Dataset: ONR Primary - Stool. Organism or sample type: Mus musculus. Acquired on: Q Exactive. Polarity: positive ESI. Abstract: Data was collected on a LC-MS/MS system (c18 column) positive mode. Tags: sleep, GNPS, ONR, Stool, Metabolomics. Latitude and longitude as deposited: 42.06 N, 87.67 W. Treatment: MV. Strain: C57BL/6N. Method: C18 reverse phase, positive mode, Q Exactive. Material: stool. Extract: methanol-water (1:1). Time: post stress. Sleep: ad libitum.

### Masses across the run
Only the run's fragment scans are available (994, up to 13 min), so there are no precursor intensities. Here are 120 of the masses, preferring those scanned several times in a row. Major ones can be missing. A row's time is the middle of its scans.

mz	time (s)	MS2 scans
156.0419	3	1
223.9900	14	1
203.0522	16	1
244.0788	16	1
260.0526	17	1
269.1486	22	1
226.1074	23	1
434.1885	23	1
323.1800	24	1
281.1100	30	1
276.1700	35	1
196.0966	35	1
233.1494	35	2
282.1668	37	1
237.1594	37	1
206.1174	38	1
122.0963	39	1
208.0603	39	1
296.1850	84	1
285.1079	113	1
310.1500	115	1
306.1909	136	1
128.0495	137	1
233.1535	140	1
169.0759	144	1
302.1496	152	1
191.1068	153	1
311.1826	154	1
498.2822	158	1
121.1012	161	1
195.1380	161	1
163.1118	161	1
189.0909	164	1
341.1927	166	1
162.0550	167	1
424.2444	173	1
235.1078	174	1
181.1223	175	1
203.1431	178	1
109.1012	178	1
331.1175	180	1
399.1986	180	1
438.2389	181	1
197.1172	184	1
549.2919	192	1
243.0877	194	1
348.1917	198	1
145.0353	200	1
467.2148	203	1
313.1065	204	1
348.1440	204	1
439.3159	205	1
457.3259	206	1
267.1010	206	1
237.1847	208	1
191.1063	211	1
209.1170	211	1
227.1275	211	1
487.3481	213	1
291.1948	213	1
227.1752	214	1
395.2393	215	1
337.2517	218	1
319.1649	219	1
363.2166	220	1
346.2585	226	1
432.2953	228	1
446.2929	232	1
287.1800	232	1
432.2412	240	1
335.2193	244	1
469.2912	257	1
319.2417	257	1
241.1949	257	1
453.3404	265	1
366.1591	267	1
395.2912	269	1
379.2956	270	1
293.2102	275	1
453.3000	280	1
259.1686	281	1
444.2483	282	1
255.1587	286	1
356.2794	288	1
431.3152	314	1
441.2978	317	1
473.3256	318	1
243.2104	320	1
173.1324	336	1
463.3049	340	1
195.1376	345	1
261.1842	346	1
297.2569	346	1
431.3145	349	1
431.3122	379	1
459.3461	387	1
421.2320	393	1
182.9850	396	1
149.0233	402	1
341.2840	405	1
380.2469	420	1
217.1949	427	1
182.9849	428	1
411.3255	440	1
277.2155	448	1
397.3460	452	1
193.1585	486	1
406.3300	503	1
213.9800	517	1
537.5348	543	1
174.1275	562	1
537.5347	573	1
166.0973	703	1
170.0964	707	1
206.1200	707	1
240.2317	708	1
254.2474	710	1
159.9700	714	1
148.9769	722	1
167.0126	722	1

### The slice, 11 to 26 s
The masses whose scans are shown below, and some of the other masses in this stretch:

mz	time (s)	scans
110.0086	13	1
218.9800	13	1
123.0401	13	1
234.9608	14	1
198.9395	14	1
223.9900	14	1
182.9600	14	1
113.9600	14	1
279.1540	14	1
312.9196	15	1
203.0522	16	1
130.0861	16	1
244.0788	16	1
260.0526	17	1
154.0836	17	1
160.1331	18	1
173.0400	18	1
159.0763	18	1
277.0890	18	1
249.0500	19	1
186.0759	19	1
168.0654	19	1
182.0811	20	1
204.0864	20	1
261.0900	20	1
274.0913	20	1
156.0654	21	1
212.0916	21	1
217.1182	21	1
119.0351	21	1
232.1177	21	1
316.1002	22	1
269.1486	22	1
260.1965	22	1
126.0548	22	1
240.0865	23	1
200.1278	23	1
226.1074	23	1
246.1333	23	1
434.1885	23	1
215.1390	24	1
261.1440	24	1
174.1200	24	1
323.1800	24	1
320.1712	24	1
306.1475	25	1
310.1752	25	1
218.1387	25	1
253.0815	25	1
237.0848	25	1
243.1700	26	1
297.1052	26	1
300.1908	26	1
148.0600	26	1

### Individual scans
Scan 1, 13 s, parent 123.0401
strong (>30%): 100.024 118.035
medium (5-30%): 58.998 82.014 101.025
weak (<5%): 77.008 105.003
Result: Probably not a sample metabolite as such: magnesium adduct ion, MgC4H7N2O+.

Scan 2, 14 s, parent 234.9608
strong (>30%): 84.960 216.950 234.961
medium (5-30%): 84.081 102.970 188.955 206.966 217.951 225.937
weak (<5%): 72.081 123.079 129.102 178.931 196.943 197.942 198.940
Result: Likely inorganic or metal-containing ion.

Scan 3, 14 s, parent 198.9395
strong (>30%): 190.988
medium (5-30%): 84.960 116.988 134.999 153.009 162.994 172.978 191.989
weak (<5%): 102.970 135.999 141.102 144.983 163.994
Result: Likely inorganic or metal-containing ion. This scan alone may not settle the call.

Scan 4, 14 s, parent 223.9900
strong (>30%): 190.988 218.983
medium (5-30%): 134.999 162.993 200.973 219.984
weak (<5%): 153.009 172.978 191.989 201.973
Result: Likely metal adduct ion.

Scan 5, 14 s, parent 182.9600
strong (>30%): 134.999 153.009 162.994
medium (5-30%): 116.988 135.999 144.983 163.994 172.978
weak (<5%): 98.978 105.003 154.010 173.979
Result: Probably not a sample metabolite as such: calcium adduct ion, CaC6H2NO2Na+.

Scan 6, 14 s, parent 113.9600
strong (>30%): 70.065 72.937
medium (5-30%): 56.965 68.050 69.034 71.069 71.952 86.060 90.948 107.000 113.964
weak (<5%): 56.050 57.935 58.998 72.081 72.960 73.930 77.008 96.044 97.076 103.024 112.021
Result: Likely inorganic or metal-containing ion. This scan alone may not settle the call.

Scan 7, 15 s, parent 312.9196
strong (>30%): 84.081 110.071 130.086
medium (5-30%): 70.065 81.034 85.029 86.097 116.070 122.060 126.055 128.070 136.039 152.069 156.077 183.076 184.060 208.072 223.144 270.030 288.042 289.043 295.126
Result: By mass alone: 110.071 C5H8N3+, 86.097 C5H12N+, 85.029 C4H5O2+, 84.081 C5H10N+, 81.034 C5H5O+, 70.065 C4H8N+.

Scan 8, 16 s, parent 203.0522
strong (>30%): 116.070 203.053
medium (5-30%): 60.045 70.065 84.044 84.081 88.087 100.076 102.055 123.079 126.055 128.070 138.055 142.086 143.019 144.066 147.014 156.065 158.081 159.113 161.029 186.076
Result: By mass alone: 138.055 C7H8NO2+, 126.055 C6H8NO2+, 84.044 C4H6NO+.

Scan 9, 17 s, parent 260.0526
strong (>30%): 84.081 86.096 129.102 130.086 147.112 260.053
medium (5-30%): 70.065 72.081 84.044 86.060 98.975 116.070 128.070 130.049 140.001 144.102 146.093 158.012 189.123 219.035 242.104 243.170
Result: Ion formula probably C8H15KNO6+. This ion alone may not settle the call.
Peaks:
  70.065 C4H8N+
  72.081 C4H10N+
  84.044 C4H6NO+
  84.081 C5H10N+
  86.060 C4H8NO+
  86.096 C5H12N+
  116.070 C5H10NO2+
  128.070 C6H10NO2+
  130.049 C5H8NO3+
  130.086 C6H12NO2+
  260.053 precursor

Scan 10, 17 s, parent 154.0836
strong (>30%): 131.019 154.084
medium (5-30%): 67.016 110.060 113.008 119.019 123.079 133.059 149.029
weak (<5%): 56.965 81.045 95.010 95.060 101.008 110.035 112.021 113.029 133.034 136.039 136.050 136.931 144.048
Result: C6H13NNaO2+; most likely C6H13NO2 as [M+Na]+. No structure assigned.

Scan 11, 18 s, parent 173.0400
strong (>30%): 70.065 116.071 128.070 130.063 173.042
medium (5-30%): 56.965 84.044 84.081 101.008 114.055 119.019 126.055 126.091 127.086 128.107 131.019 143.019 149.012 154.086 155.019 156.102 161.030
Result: By mass alone: 70.065 C4H8N+.

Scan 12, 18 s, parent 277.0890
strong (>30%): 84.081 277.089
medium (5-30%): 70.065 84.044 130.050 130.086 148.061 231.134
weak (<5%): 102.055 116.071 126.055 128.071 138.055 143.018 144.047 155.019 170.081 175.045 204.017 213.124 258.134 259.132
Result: By mass alone: 148.061 C5H10NO4+, 138.055 C7H8NO2+, 130.086 C6H12NO2+, 130.050 C5H8NO3+, 128.071 C6H10NO2+, 126.055 C6H8NO2+, 116.071 C5H10NO2+, 102.055 C4H8NO2+, 84.081 C5H10N+, 84.044 C4H6NO+, 70.065 C4H8N+.

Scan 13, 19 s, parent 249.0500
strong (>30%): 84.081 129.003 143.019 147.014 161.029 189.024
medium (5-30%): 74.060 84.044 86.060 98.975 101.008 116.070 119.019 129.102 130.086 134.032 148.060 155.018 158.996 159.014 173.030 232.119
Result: By mass alone: 86.060 C4H8NO+, 84.044 C4H6NO+, 74.060 C3H8NO+.

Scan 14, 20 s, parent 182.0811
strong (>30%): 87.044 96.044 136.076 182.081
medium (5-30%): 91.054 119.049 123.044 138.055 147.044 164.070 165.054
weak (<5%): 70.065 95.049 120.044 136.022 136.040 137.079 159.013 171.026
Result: Tentatively Tyrosine, NC(Cc1ccc(O)cc1)C(=O)O (C9H11NO3, [M+H]+).
Peaks:
  87.044 C4H7O2+ (C5H5NO lost)
  91.054 C7H7+ (C2H5NO3 lost)
  96.044 C5H6NO+ (C4H6O2 lost)
  119.049 C8H7O+ (CH5NO2 lost)
  123.044 C7H7O2+ (C2H5NO lost)
  136.076 C8H10NO+ (CH2O2 lost)
  138.055 C7H8NO2+ (C2H4O lost)
  147.044 C9H7O2+ (H2O + NH3 lost)
  164.070 C9H10NO2+ (H2O lost)
  165.054 C9H9O3+ (NH3 lost)
  182.081 precursor
Chance of each structure for C9H11NO3 [M+H]+:
  Tyrosine, NC(Cc1ccc(O)cc1)C(=O)O, p=66%
  not listed, p=34%

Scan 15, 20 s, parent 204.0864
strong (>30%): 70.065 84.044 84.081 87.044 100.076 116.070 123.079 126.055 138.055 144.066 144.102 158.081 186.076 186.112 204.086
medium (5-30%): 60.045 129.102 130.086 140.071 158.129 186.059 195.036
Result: The ion is C8H14NO5+.
Peaks:
  60.045 C2H6NO+
  70.065 C4H8N+
  84.044 C4H6NO+
  84.081 C5H10N+
  87.044 C4H7O2+
  100.076 C5H10NO+
  116.070 C5H10NO2+ (C3H4O3 lost)
  126.055 C6H8NO2+ (C2H6O3 lost)
  130.086 C6H12NO2+ (C2H2O3 lost)
  138.055 C7H8NO2+
  140.071 C7H10NO2+ (CH2O2 + H2O lost)
  144.066 C6H10NO3+ (C2H4O2 lost)
  158.081 C7H12NO3+ (CH2O2 lost)
  186.076 C8H12NO4+ (H2O lost)
  204.086 precursor

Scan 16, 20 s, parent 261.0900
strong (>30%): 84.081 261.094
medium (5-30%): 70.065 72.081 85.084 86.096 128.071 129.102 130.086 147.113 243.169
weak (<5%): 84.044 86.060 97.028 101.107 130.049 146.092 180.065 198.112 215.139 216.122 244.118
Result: Tentative formulas, best first: C10H17N2O4S+ 0.74. The first would be C10H16N2O4S as [M+H]+. Assuming C10H17N2O4S+: assigned ions: 147.113 C6H15N2O2+, 130.086 C6H12NO2+, 129.102 C6H13N2O+, 128.071 C6H10NO2+, 86.096 C5H12N+, 84.081 C5H10N+, 84.044 C4H6NO+, 72.081 C4H10N+, 70.065 C4H8N+.

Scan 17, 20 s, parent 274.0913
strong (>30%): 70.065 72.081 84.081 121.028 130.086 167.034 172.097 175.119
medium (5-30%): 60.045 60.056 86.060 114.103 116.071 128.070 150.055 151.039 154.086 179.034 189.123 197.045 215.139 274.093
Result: [M+H-2H2O]+ of C11H19NO9; a weak lead is N-acetylneuraminate, CC(=O)NC1C(O)CC(O)(C(=O)O)OC1C(O)C(O)CO or something close to it.
Peaks:
  60.045 C2H6NO+
  70.065 C4H8N+
  72.081 C4H10N+
  84.081 C5H10N+
  86.060 C4H8NO+
  116.071 C5H10NO2+
  121.028 C7H5O2+
  128.070 C6H10NO2+
  130.086 C6H12NO2+
  150.055 C8H8NO2+
  151.039 C8H7O3+
  154.086 C8H12NO2+
  167.034 C8H7O4+
  172.097 C8H14NO3+
  179.034 C9H7O4+
  197.045 C9H9O5+ (C2H7NO2 lost)
  274.093 precursor
Chance of each structure:
  N-acetylneuraminate, CC(=O)NC1C(O)CC(O)(C(=O)O)OC1C(O)C(O)CO as [M+H-2H2O]+, p=47%
  5-N-Acetyl-2-deoxy-2,3-didehydro-neuraminic acid, CC(=O)NC1C(O)C=C(C(=O)O)OC1C(O)C(O)CO as [M+H-H2O]+, p=21%
  N-acetyl-2,7-anhydro-alpha-neuraminic acid, CC(=O)NC1C(O)CC2(C(=O)O)OC(C(O)CO)C1O2 as [M+H-H2O]+, p=4%
  Aceneuramic acid, CC(=O)NC(C(O)CC(=O)C(=O)O)C(O)C(O)C(O)CO as [M+H-2H2O]+, p=4%
  CC(=O)NC1C2CC(O)(OC1C(O)C(O)CO)C(=O)O2 as [M+H-H2O]+, p=3%
  not listed, p=21%

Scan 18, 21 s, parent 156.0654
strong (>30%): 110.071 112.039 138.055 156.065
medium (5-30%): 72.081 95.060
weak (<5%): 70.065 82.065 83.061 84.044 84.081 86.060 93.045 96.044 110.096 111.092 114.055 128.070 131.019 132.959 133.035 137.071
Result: The ion is C7H10NO3+. This scan alone may not settle the call.

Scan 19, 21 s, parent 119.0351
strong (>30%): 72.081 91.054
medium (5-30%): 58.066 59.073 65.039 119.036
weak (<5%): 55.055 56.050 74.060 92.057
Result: The ion is C5H3N4+. This ion alone may not settle the call.

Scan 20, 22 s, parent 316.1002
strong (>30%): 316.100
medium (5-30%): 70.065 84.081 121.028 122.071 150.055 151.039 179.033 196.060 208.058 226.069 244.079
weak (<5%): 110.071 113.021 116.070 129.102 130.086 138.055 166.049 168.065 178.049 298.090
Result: Tentatively N-Acetylmuramic Acid, CC(=O)NC1C(O)OC(CO)C(O)C1OC(C)C(=O)O (C11H19NO8, [M+Na]+). Class: Organooxygen compounds.
Peaks:
  70.065 C4H8N+
  84.081 C5H10N+
  113.021 C3H6NaO3+
  116.070 C5H10NO2+
  121.028 C7H5O2+
  130.086 C6H12NO2+
  138.055 C7H8NO2+
  150.055 C8H8NO2+
  151.039 C8H7O3+
  168.065 C8H10NO3+
  178.049 C9H8NO3+
  179.033 C9H7O4+
  196.060 C9H10NO4+
  208.058 C8H11NNaO4+
  226.069 C8H13NNaO5+ (C3H6O3 lost)
  244.079 C8H15NNaO6+ (C3H4O2 lost)
  298.090 C11H17NNaO7+ (H2O lost)
  316.100 precursor
Chance of each structure for C11H19NO8 [M+Na]+:
  N-Acetylmuramic Acid, CC(=O)NC1C(O)OC(CO)C(O)C1OC(C)C(=O)O, p=79%
  not listed, p=21%

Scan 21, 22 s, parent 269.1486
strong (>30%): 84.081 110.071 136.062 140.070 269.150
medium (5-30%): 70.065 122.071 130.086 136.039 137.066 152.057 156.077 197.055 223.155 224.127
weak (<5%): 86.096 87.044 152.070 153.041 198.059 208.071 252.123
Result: Ion formula probably C13H21N2O4+. This ion alone may not settle the call.
Peaks:
  70.065 C4H8N+
  84.081 C5H10N+
  86.096 C5H12N+
  130.086 C6H12NO2+
  136.039 C7H6NO2+
  140.070 C7H10NO2+
  197.055 C8H9N2O4+ (C5H12 lost)
  269.150 precursor

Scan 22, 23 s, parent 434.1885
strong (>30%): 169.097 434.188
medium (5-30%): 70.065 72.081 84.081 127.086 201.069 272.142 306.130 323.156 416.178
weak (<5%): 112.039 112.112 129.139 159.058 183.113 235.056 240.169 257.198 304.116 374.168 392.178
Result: C17H32N5O4S2+; most likely C17H31N5O4S2 as [M+H]+. No structure assigned. Class: Carboxylic acids and derivatives.
Peaks:
  70.065 C4H8N+
  72.081 C4H10N+
  84.081 C5H10N+
  112.039 C5H6NO2+
  112.112 C7H14N+
  127.086 C6H11N2O+
  129.139 C7H17N2+
  159.058 C6H11N2OS+
  169.097 C8H13N2O2+
  183.113 C9H15N2O2+
  235.056 C8H15N2O2S2+
  240.169 C12H22N3O2+
  257.198 C12H25N4O2+
  272.142 C12H22N3O2S+
  306.130 C12H24N3O2S2+
  323.156 C12H27N4O2S2+
  374.168 C15H28N5O2S2+ (C2H4O2 lost)
  392.178 C15H30N5O3S2+ (C2H2O lost)
  416.178 C17H30N5O3S2+ (H2O lost)
  434.188 precursor

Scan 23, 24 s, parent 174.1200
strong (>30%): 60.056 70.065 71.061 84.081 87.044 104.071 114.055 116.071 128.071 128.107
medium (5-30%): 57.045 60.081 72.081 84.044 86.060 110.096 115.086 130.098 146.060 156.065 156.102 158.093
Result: By mass alone: 60.081 C3H10N+.

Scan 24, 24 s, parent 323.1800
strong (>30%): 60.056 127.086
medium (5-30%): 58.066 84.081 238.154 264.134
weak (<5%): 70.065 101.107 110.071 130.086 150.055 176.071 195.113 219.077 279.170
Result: By mass alone: 127.086 C6H11N2O+, 84.081 C5H10N+, 58.066 C3H8N+.

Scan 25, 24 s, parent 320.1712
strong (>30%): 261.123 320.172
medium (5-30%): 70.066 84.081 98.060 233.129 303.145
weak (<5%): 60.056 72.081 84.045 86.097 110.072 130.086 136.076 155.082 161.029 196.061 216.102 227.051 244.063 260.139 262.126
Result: [M+H]+ of C15H21N5O3; a weak lead is N=C(N)NCCCC1NC(=O)C(Cc2ccc(O)cc2)NC1=O or something close to it.
Peaks:
  70.066 C4H8N+
  84.045 C4H6NO+
  84.081 C5H10N+
  98.060 C5H8NO+
  130.086 C6H12NO2+
  216.102 C13H14NO2+
  233.129 C13H17N2O2+ (C2H5N3O lost)
  261.123 C14H17N2O3+ (CH5N3 lost)
  303.145 C15H19N4O3+ (NH3 lost)
  320.172 precursor

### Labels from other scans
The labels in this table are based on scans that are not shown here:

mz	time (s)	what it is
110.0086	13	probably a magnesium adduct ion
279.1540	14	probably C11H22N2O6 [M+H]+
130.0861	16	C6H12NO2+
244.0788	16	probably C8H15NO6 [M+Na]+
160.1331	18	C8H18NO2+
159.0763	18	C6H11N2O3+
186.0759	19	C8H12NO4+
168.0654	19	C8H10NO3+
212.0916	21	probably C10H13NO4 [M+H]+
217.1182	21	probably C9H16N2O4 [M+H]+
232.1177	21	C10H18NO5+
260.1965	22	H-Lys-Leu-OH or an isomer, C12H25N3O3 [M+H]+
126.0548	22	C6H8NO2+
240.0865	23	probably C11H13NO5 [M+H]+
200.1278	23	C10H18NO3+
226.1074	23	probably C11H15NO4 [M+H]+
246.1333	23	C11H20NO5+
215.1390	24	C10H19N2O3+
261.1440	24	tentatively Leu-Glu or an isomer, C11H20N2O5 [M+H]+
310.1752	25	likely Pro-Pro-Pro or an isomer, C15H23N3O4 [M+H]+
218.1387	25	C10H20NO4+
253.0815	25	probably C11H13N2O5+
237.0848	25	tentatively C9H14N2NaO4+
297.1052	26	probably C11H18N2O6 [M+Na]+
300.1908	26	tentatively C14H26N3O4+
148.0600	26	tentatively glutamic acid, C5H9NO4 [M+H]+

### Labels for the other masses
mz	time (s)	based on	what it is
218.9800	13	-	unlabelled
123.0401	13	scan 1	probably a magnesium adduct ion
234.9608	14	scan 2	probably an inorganic or metal-containing ion
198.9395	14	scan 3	probably an inorganic or metal-containing ion
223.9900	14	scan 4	probably a metal adduct ion
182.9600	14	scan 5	probably a calcium adduct ion
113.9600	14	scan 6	probably an inorganic or metal-containing ion
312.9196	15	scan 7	unlabelled
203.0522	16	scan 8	unlabelled
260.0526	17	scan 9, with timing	probably [M+K]+ of the molecule that gives 244.0788 (C8H15NO6)
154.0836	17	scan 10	probably C6H13NO2 [M+Na]+
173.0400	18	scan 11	unlabelled
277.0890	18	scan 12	unlabelled
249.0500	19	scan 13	unlabelled
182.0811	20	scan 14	tentatively Tyrosine, C9H11NO3 [M+H]+
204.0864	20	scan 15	C8H14NO5+
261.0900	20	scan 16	unlabelled
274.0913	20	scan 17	tentatively N-acetylneuraminate or an isomer, C11H19NO9 [M+H-2H2O]+
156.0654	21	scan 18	probably C7H10NO3+
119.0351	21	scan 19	probably C5H3N4+
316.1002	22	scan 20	tentatively N-Acetylmuramic Acid, C11H19NO8 [M+Na]+
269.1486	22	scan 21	tentatively C13H21N2O4+
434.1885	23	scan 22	probably C17H31N5O4S2 [M+H]+
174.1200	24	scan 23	unlabelled
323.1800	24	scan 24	unlabelled
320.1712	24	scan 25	tentatively N=C(N)NCCCC1NC(=O)C(Cc2ccc(O)cc2)NC1=O or an isomer, C15H21N5O3 [M+H]+
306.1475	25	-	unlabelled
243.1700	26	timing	probably [M+H-NH3]+ of the molecule that gives 260.1965 (H-Lys-Leu-OH or an isomer)

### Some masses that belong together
- At 16 s, 2 masses probably come from one molecule, C8H15NO6: 244.0788 [M+Na]+ and 260.0526 [M+K]+.
- At 22 s, 2 masses probably come from one molecule, H-Lys-Leu-OH or an isomer (C12H25N3O3): 260.1965 [M+H]+ and 243.1700 [M+H-NH3]+.